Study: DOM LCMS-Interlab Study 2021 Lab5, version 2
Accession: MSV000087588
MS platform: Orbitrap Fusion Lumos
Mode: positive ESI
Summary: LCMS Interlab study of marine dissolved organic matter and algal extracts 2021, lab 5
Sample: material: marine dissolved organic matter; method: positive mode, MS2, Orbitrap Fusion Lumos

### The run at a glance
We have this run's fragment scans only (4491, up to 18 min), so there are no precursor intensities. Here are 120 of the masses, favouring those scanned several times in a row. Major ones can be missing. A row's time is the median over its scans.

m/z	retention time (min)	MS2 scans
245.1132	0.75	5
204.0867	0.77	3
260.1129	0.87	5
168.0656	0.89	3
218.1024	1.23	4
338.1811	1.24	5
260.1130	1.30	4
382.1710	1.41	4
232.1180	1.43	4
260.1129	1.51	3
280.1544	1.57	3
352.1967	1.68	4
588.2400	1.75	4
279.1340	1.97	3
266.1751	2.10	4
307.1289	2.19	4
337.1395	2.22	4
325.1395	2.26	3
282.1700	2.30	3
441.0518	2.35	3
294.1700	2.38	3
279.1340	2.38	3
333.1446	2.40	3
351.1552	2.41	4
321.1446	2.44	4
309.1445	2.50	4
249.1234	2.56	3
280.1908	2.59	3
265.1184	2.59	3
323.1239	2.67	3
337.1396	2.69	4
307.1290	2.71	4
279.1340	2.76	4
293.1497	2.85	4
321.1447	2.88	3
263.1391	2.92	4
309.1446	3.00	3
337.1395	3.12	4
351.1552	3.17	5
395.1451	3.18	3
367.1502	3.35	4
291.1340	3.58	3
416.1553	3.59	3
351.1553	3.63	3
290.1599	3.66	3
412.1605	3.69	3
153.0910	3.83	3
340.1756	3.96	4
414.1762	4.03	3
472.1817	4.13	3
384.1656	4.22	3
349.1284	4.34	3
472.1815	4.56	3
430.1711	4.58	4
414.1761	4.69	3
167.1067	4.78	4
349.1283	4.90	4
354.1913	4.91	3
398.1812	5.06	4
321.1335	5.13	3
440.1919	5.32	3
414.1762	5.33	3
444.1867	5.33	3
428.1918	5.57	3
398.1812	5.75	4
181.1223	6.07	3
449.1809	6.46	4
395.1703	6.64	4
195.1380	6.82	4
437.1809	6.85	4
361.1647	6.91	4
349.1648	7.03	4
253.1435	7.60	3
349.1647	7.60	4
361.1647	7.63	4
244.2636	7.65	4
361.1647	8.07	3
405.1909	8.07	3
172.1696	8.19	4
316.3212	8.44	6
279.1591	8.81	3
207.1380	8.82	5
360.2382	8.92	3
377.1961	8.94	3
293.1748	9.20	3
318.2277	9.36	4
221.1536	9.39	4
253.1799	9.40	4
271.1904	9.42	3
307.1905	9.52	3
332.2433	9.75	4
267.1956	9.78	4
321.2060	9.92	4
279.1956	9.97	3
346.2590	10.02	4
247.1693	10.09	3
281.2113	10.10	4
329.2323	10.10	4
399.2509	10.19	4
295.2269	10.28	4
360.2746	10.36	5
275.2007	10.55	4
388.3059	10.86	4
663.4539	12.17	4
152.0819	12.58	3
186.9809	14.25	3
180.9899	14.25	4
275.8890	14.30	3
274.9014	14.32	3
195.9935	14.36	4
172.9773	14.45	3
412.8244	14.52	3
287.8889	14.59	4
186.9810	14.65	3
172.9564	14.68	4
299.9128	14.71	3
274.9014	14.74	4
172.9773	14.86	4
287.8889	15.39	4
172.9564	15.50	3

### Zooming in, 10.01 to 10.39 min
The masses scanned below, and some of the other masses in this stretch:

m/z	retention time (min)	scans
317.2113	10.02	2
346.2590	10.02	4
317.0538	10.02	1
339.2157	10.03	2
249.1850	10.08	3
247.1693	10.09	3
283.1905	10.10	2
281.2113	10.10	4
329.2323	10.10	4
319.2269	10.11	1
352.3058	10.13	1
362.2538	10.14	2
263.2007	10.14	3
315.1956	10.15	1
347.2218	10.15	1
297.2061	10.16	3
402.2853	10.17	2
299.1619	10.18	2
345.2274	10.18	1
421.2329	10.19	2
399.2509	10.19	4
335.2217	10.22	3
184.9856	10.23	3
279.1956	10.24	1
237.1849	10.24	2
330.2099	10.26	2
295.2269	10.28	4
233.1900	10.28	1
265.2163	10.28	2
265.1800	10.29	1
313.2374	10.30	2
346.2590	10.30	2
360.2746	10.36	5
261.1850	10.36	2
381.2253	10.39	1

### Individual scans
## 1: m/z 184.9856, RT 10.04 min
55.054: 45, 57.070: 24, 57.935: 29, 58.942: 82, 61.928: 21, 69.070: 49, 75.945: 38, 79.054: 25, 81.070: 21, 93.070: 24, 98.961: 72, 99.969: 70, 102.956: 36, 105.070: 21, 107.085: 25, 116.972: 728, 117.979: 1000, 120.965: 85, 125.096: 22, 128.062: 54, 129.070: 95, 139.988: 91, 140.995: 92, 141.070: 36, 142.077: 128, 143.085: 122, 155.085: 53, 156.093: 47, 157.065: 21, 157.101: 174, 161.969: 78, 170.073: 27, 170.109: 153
Likely inorganic or metal-containing ion. (p = 0.80)

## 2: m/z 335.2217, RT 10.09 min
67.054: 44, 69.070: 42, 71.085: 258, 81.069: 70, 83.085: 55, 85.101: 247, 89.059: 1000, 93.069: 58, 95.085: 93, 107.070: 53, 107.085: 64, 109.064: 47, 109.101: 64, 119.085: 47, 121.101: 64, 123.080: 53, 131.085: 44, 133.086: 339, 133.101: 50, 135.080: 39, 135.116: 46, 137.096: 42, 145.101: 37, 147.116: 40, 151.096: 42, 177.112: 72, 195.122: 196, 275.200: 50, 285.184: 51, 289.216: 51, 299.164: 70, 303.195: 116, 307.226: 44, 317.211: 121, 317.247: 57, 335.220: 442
Composition C20H31O4+; not identified further. A better scan would help confirm this. (p = 0.97).
Annotated peaks: 67.054 = C5H7+ | 69.070 = C5H9+ | 71.085 = C5H11+ | 81.069 = C6H9+ | 83.085 = C6H11+ | 85.101 = C6H13+ | 93.069 = C7H9+ | 95.085 = C7H11+ | 107.070 = C4H11O3+ | 107.085 = C8H11+ | 109.064 = C7H9O+ | 109.101 = C8H13+ | 119.085 = C9H11+ | 121.101 = C9H13+ | 123.080 = C8H11O+ | 131.085 = C10H11+ | 133.101 = C10H13+ | 135.116 = C10H15+ | 137.096 = C9H13O+ | 151.096 = C6H15O4+ | 275.200 = C18H27O2+ | 285.184 = C19H25O2+ | 289.216 = C19H29O2+ | 303.195 = C19H27O3+ | 307.226 = C19H31O3+ | 317.211 = C20H29O3+ | 335.220 = C20H31O4+ precursor

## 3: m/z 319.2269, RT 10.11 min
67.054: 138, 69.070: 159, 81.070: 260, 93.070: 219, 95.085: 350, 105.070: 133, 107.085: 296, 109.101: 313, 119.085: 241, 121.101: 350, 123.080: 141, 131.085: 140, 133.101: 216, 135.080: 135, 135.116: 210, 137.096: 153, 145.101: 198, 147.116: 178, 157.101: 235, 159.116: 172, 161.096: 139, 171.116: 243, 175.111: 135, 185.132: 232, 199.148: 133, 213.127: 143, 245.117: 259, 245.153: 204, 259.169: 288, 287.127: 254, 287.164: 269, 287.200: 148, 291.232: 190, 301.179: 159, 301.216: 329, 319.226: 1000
Composition C20H31O3+; not identified further. (p = 0.99).
Annotated peaks: 67.054 = C5H7+ | 69.070 = C5H9+ | 81.070 = C6H9+ | 93.070 = C7H9+ | 95.085 = C7H11+ | 105.070 = C8H9+ | 107.085 = C8H11+ | 109.101 = C8H13+ | 119.085 = C9H11+ | 121.101 = C9H13+ | 123.080 = C8H11O+ | 131.085 = C10H11+ | 133.101 = C10H13+ | 135.080 = C9H11O+ | 135.116 = C10H15+ | 137.096 = C9H13O+ | 145.101 = C11H13+ | 147.116 = C11H15+ | 157.101 = C12H13+ | 159.116 = C12H15+ | 161.096 = C11H13O+ | 171.116 = C13H15+ | 175.111 = C12H15O+ | 185.132 = C14H17+ | 199.148 = C15H19+ | 245.153 = C16H21O2+ | 259.169 = C17H23O2+ | 287.200 = C19H27O2+ | 291.232 = C19H31O2+ | 301.216 = C20H29O2+ | 319.226 = C20H31O3+ precursor

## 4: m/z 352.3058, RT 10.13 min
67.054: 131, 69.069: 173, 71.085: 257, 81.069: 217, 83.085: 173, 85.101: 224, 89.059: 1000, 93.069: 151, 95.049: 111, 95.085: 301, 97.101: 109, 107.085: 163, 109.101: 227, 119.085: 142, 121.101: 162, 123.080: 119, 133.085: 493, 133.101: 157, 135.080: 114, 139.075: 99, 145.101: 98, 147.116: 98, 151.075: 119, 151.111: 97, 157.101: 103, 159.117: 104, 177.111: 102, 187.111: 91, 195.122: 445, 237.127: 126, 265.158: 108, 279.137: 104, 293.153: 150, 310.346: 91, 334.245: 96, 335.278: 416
Likely formula C18H38O5 ([M+NH4]+, ion C18H42NO5+). (p = 0.93). Class: Organooxygen compounds.
Annotated peaks: 67.054 = C5H7+ | 69.069 = C5H9+ | 71.085 = C5H11+ | 81.069 = C6H9+ | 83.085 = C6H11+ | 85.101 = C6H13+ | 93.069 = C7H9+ | 95.049 = C6H7O+ | 95.085 = C7H11+ | 97.101 = C7H13+ | 107.085 = C8H11+ | 109.101 = C8H13+ | 119.085 = C9H11+ | 121.101 = C9H13+ | 123.080 = C8H11O+ | 133.101 = C10H13+ | 135.080 = C9H11O+ | 139.075 = C8H11O2+ | 145.101 = C11H13+ | 147.116 = C11H15+ | 151.111 = C10H15O+ | 159.117 = C12H15+ | 195.122 = C8H19O5+ | 335.278 = C18H39O5+
Candidates for C18H38O5 [M+NH4]+, with the chance of each: 2-[2-[2-(2-decoxyethoxy)ethoxy]ethoxy]ethanol, CCCCCCCCCCOCCOCCOCCOCCO: 0.19 | none of these: 0.81

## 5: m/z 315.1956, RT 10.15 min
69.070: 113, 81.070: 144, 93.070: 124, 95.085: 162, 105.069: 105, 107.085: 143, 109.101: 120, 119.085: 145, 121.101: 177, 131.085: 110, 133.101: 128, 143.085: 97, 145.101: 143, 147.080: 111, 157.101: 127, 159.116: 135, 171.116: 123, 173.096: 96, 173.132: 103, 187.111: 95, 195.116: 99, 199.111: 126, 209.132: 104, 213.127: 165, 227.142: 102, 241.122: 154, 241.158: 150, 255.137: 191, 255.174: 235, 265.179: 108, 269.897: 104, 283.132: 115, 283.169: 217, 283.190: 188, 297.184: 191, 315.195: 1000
Composition C20H27O3+; not identified further. (p = 1.00).
Annotated peaks: 69.070 = C5H9+ | 81.070 = C6H9+ | 93.070 = C7H9+ | 95.085 = C7H11+ | 105.069 = C8H9+ | 107.085 = C8H11+ | 109.101 = C8H13+ | 119.085 = C9H11+ | 121.101 = C9H13+ | 131.085 = C10H11+ | 133.101 = C10H13+ | 143.085 = C11H11+ | 145.101 = C11H13+ | 147.080 = C10H11O+ | 157.101 = C12H13+ | 159.116 = C12H15+ | 171.116 = C13H15+ | 173.096 = C12H13O+ | 173.132 = C13H17+ | 187.111 = C13H15O+ | 195.116 = C15H15+ | 199.111 = C14H15O+ | 209.132 = C16H17+ | 213.127 = C15H17O+ | 227.142 = C16H19O+ | 241.122 = C16H17O2+ | 241.158 = C17H21O+ | 255.137 = C17H19O2+ | 255.174 = C18H23O+ | 265.179 = C16H25O3+ | 283.169 = C19H23O2+ | 297.184 = C20H25O2+ | 315.195 = C20H27O3+ precursor

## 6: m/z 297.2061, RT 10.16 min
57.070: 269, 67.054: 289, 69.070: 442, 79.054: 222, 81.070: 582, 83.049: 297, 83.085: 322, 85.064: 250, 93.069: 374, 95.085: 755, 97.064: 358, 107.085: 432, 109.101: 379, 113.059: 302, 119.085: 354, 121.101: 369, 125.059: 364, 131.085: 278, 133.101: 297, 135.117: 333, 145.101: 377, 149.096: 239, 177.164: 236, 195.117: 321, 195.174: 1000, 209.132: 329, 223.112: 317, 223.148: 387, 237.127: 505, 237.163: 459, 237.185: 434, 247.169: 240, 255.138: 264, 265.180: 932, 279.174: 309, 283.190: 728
Ion formula probably C17H29O4+. (p = 0.80).
Annotated peaks: 57.070 = C4H9+ | 67.054 = C5H7+ | 69.070 = C5H9+ | 79.054 = C6H7+ | 81.070 = C6H9+ | 83.049 = C5H7O+ | 83.085 = C6H11+ | 85.064 = C5H9O+ | 93.069 = C7H9+ | 95.085 = C7H11+ | 97.064 = C6H9O+ | 107.085 = C8H11+ | 109.101 = C8H13+ | 113.059 = C6H9O2+ | 119.085 = C9H11+ | 121.101 = C9H13+ | 125.059 = C7H9O2+ | 131.085 = C10H11+ | 133.101 = C10H13+ | 135.117 = C10H15+ | 145.101 = C11H13+ | 149.096 = C10H13O+ | 177.164 = C13H21+ | 195.117 = C15H15+ | 195.174 = C13H23O+ | 209.132 = C16H17+ | 237.185 = C15H25O2+ | 247.169 = C16H23O2+ | 265.180 = C16H25O3+ | 283.190 = C16H27O4+

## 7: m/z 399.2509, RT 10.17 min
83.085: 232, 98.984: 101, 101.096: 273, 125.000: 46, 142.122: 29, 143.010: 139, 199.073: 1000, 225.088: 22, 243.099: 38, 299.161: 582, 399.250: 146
Putatively Tri(butoxyethyl)phosphate (C18H39O7P, [M+H]+): CCCCOCCOP(=O)(OCCOCCCC)OCCOCCCC. Belongs to Organic acids and derivatives > Organic phosphoric acids and derivatives.
Annotated peaks: 83.085 = C6H11+ | 98.984 = H4O4P+ | 101.096 = C6H13O+ | 125.000 = C2H6O4P+ | 143.010 = C2H8O5P+ | 199.073 = C6H16O5P+ | 225.088 = C8H18O5P+ | 243.099 = C8H20O6P+ | 299.161 = C12H28O6P+ | 399.250 = C18H40O7P+ precursor

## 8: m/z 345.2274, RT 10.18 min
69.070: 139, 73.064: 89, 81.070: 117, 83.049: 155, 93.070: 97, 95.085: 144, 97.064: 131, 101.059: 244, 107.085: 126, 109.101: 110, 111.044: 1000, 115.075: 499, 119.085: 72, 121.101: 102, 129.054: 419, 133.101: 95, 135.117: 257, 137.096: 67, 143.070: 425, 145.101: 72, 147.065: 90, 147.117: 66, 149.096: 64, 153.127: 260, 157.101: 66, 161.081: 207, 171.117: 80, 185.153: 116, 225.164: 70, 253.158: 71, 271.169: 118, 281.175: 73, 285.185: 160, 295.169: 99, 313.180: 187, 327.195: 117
Likely formula C18H32O6 ([M+H]+, ion C18H33O6+). (p = 0.96). Class: Fatty Acyls.
Annotated peaks: 69.070 = C5H9+ | 73.064 = C4H9O+ | 81.070 = C6H9+ | 83.049 = C5H7O+ | 93.070 = C7H9+ | 95.085 = C7H11+ | 97.064 = C6H9O+ | 101.059 = C5H9O2+ | 107.085 = C8H11+ | 109.101 = C8H13+ | 111.044 = C6H7O2+ | 115.075 = C6H11O2+ | 119.085 = C9H11+ | 121.101 = C9H13+ | 129.054 = C6H9O3+ | 133.101 = C10H13+ | 135.117 = C10H15+ | 137.096 = C9H13O+ | 143.070 = C7H11O3+ | 145.101 = C11H13+ | 147.065 = C6H11O4+ | 147.117 = C11H15+ | 149.096 = C10H13O+ | 153.127 = C10H17O+ | 157.101 = C12H13+ | 161.081 = C7H13O4+ | 171.117 = C13H15+ | 185.153 = C11H21O2+ | 225.164 = C17H21+ | 281.175 = C16H25O4+

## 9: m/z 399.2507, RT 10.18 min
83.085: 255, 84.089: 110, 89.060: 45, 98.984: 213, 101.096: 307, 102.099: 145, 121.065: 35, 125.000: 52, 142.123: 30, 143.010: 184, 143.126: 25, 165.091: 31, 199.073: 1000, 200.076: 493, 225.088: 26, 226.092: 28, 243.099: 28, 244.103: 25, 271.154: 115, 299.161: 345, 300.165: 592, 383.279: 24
[M+H]+ of C18H39O7P, probably Tri(butoxyethyl)phosphate, CCCCOCCOP(=O)(OCCOCCCC)OCCOCCCC. (p = 0.87). Class: Organic phosphoric acids and derivatives.
Annotated peaks: 83.085 = C6H11+ | 89.060 = C4H9O2+ | 98.984 = H4O4P+ | 101.096 = C6H13O+ | 125.000 = C2H6O4P+ | 143.010 = C2H8O5P+ | 199.073 = C6H16O5P+ | 299.161 = C12H28O6P+
Candidates for C18H39O7P [M+H]+, with the chance of each: Tri(butoxyethyl)phosphate, CCCCOCCOP(=O)(OCCOCCCC)OCCOCCCC: 0.87 | tris[2-(2-methylpropoxy)ethyl] phosphate, CC(C)COCCOP(=O)(OCCOCC(C)C)OCCOCC(C)C: 0.03 | none of these: 0.10

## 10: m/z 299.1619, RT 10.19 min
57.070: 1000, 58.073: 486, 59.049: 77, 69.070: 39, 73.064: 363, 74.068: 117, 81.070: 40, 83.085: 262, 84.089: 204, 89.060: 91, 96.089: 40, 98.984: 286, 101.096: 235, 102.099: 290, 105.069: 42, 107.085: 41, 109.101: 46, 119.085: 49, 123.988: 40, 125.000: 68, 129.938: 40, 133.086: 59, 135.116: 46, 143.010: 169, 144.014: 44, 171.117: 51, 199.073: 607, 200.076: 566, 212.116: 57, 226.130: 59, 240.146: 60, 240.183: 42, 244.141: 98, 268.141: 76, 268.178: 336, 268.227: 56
Composition C12H28O6P+; not identified further. (p = 0.99). Class: Organic phosphoric acids and derivatives. May be an in-source fragment.
Annotated peaks: 57.070 = C4H9+ | 59.049 = C3H7O+ | 73.064 = C4H9O+ | 83.085 = C6H11+ | 89.060 = C4H9O2+ | 98.984 = H4O4P+ | 101.096 = C6H13O+ | 105.069 = C8H9+ | 107.085 = C8H11+ | 109.101 = C8H13+ | 119.085 = C9H11+ | 125.000 = C2H6O4P+ | 133.086 = C6H13O3+ | 135.116 = C10H15+ | 143.010 = C2H8O5P+ | 199.073 = C6H16O5P+

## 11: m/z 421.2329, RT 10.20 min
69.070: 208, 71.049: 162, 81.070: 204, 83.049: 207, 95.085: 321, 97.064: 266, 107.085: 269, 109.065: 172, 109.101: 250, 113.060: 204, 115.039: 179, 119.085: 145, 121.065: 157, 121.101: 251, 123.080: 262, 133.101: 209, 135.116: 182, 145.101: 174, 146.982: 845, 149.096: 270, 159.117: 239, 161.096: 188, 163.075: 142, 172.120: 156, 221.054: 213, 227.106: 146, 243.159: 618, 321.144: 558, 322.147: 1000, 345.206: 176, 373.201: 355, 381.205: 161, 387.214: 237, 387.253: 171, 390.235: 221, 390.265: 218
Appears at about the same time as scan 7, and the two masses fit one molecule, C18H39O7P, as [M+H]+ there and [M+Na]+ here. The ion is then C18H39NaO7P+.
Annotated peaks: 69.070 = C5H9+ | 71.049 = C4H7O+ | 81.070 = C6H9+ | 83.049 = C5H7O+ | 95.085 = C7H11+ | 97.064 = C6H9O+ | 107.085 = C8H11+ | 109.065 = C7H9O+ | 109.101 = C8H13+ | 113.060 = C6H9O2+ | 115.039 = C5H7O3+ | 119.085 = C9H11+ | 121.065 = C8H9O+ | 121.101 = C9H13+ | 123.080 = C8H11O+ | 133.101 = C10H13+ | 135.116 = C10H15+ | 145.101 = C11H13+ | 146.982 = C2H5NaO4P+ | 149.096 = C10H13O+ | 159.117 = C12H15+ | 161.096 = C11H13O+ | 163.075 = C10H11O2+ | 221.054 = C6H15NaO5P+ | 243.159 = C13H23O4+ | 321.144 = C12H27NaO6P+
Candidates for C18H39O7P [M+Na]+, with the chance of each: Tri(butoxyethyl)phosphate, CCCCOCCOP(=O)(OCCOCCCC)OCCOCCCC: 0.16 | none of these: 0.84

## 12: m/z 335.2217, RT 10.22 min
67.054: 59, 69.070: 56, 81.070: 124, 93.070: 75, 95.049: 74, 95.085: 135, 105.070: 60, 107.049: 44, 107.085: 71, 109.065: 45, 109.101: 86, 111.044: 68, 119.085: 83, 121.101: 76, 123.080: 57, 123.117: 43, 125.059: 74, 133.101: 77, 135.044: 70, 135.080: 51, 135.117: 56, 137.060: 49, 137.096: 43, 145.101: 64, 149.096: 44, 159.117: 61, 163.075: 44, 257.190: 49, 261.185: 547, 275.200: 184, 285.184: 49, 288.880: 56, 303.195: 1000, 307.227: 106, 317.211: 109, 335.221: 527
Composition C20H31O4+; not identified further. (p = 1.00).
Annotated peaks: 67.054 = C5H7+ | 69.070 = C5H9+ | 81.070 = C6H9+ | 93.070 = C7H9+ | 95.049 = C6H7O+ | 95.085 = C7H11+ | 105.070 = C8H9+ | 107.049 = C7H7O+ | 107.085 = C8H11+ | 109.065 = C7H9O+ | 109.101 = C8H13+ | 111.044 = C6H7O2+ | 119.085 = C9H11+ | 121.101 = C9H13+ | 123.080 = C8H11O+ | 123.117 = C9H15+ | 125.059 = C7H9O2+ | 133.101 = C10H13+ | 135.044 = C8H7O2+ | 135.080 = C9H11O+ | 135.117 = C10H15+ | 137.060 = C8H9O2+ | 137.096 = C9H13O+ | 145.101 = C11H13+ | 149.096 = C10H13O+ | 159.117 = C12H15+ | 163.075 = C10H11O2+ | 257.190 = C18H25O+ | 261.185 = C17H25O2+ | 275.200 = C18H27O2+ | 285.184 = C19H25O2+ | 303.195 = C19H27O3+ | 307.227 = C19H31O3+ | 317.211 = C20H29O3+ | 335.221 = C20H31O4+ precursor

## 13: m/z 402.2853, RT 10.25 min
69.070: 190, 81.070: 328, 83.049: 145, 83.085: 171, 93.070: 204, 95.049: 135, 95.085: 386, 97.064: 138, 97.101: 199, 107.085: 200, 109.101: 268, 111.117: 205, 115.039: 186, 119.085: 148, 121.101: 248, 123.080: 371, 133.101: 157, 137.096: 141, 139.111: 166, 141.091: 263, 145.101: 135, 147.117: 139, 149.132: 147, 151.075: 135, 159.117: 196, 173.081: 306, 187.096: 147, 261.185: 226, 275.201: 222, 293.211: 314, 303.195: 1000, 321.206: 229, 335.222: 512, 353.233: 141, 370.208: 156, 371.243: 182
Likely formula C21H36O6 ([M+NH4]+, ion C21H40NO6+). (p = 0.94).
Annotated peaks: 69.070 = C5H9+ | 81.070 = C6H9+ | 83.049 = C5H7O+ | 83.085 = C6H11+ | 93.070 = C7H9+ | 95.049 = C6H7O+ | 95.085 = C7H11+ | 97.064 = C6H9O+ | 97.101 = C7H13+ | 107.085 = C8H11+ | 109.101 = C8H13+ | 111.117 = C8H15+ | 115.039 = C5H7O3+ | 119.085 = C9H11+ | 121.101 = C9H13+ | 123.080 = C8H11O+ | 133.101 = C10H13+ | 137.096 = C9H13O+ | 139.111 = C9H15O+ | 141.091 = C8H13O2+ | 145.101 = C11H13+ | 147.117 = C11H15+ | 149.132 = C11H17+ | 151.075 = C9H11O2+ | 159.117 = C12H15+ | 173.081 = C8H13O4+ | 187.096 = C9H15O4+ | 275.201 = C18H27O2+ | 293.211 = C18H29O3+ | 303.195 = C19H27O3+ | 321.206 = C19H29O4+ | 335.222 = C20H31O4+ | 371.243 = C20H35O6+

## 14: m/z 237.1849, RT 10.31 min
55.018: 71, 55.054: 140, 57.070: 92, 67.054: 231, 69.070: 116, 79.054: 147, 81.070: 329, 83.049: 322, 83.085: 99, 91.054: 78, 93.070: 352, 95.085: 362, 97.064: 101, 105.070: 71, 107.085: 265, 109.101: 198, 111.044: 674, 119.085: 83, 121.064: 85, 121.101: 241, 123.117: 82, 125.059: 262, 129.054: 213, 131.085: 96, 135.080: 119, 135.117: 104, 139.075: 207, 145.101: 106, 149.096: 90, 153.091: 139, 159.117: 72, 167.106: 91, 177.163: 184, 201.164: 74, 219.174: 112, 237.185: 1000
Composition C15H25O2+; not identified further. (p = 1.00).
Annotated peaks: 55.018 = C3H3O+ | 55.054 = C4H7+ | 57.070 = C4H9+ | 67.054 = C5H7+ | 69.070 = C5H9+ | 79.054 = C6H7+ | 81.070 = C6H9+ | 83.049 = C5H7O+ | 83.085 = C6H11+ | 91.054 = C7H7+ | 93.070 = C7H9+ | 95.085 = C7H11+ | 97.064 = C6H9O+ | 105.070 = C8H9+ | 107.085 = C8H11+ | 109.101 = C8H13+ | 111.044 = C6H7O2+ | 119.085 = C9H11+ | 121.064 = C8H9O+ | 121.101 = C9H13+ | 123.117 = C9H15+ | 125.059 = C7H9O2+ | 135.080 = C9H11O+ | 135.117 = C10H15+ | 139.075 = C8H11O2+ | 149.096 = C10H13O+ | 153.091 = C9H13O2+ | 159.117 = C12H15+ | 167.106 = C10H15O2+ | 177.163 = C13H21+ | 201.164 = C15H21+ | 219.174 = C15H23O+ | 237.185 = C15H25O2+ precursor

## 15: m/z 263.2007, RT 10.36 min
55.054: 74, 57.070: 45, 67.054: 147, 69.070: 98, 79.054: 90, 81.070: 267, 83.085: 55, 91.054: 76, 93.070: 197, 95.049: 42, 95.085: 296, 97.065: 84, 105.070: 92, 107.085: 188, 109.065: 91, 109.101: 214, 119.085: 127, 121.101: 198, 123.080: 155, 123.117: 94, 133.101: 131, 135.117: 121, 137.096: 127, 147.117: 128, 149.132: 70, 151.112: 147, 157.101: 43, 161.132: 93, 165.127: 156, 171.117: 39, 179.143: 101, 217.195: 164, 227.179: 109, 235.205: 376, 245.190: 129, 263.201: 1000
Composition C17H27O2+; not identified further. (p = 1.00).
Annotated peaks: 55.054 = C4H7+ | 57.070 = C4H9+ | 67.054 = C5H7+ | 69.070 = C5H9+ | 79.054 = C6H7+ | 81.070 = C6H9+ | 83.085 = C6H11+ | 91.054 = C7H7+ | 93.070 = C7H9+ | 95.049 = C6H7O+ | 95.085 = C7H11+ | 97.065 = C6H9O+ | 105.070 = C8H9+ | 107.085 = C8H11+ | 109.065 = C7H9O+ | 109.101 = C8H13+ | 119.085 = C9H11+ | 121.101 = C9H13+ | 123.080 = C8H11O+ | 123.117 = C9H15+ | 133.101 = C10H13+ | 135.117 = C10H15+ | 137.096 = C9H13O+ | 147.117 = C11H15+ | 149.132 = C11H17+ | 151.112 = C10H15O+ | 161.132 = C12H17+ | 165.127 = C11H17O+ | 179.143 = C12H19O+ | 217.195 = C16H25+ | 227.179 = C17H23+ | 235.205 = C16H27O+ | 245.190 = C17H25O+ | 263.201 = C17H27O2+ precursor

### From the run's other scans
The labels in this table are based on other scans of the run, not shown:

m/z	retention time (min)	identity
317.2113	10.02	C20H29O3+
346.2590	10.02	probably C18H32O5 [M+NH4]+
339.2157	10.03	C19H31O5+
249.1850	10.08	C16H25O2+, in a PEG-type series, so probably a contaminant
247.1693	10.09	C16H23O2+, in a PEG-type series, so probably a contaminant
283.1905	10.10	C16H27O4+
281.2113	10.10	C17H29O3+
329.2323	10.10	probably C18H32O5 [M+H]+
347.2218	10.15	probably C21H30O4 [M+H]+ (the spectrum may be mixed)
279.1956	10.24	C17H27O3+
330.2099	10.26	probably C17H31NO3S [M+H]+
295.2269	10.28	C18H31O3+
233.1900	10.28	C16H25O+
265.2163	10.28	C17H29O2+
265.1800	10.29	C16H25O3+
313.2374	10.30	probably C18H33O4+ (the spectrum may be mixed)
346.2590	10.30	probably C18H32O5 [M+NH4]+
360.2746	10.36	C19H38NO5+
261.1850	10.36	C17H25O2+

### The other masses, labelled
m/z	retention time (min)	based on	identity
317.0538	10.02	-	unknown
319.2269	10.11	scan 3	C20H31O3+
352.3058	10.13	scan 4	probably C18H38O5 [M+NH4]+
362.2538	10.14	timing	probably [M+NH4]+ of the molecule that gives 345.2274 (C18H32O6)
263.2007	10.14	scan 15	C17H27O2+
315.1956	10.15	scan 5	C20H27O3+
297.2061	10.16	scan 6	tentatively C17H29O4+
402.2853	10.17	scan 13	probably C21H36O6 [M+NH4]+
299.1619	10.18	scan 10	C12H28O6P+
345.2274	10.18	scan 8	probably C18H32O6 [M+H]+
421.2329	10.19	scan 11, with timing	probably [M+Na]+ of the molecule that gives 399.2509 (putatively Tri(butoxyethyl)phosphate), usually a lab contaminant
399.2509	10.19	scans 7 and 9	putatively Tri(butoxyethyl)phosphate, C18H39O7P [M+H]+, usually a lab contaminant
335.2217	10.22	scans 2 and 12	probably C20H31O4+, in a PEG-type series, so probably a contaminant
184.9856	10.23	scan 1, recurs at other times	probably an inorganic or metal-containing ion (perhaps background, or a peak's tail)
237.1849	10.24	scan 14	C15H25O2+
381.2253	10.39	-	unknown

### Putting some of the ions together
- At 10.18 min, 2 masses probably come from one molecule, C18H32O6: 345.2274 [M+H]+ and 362.2538 [M+NH4]+.
- At 10.19 min, 2 masses probably come from one molecule, putatively Tri(butoxyethyl)phosphate (C18H39O7P), usually a lab contaminant: 399.2509 [M+H]+ and 421.2329 [M+Na]+.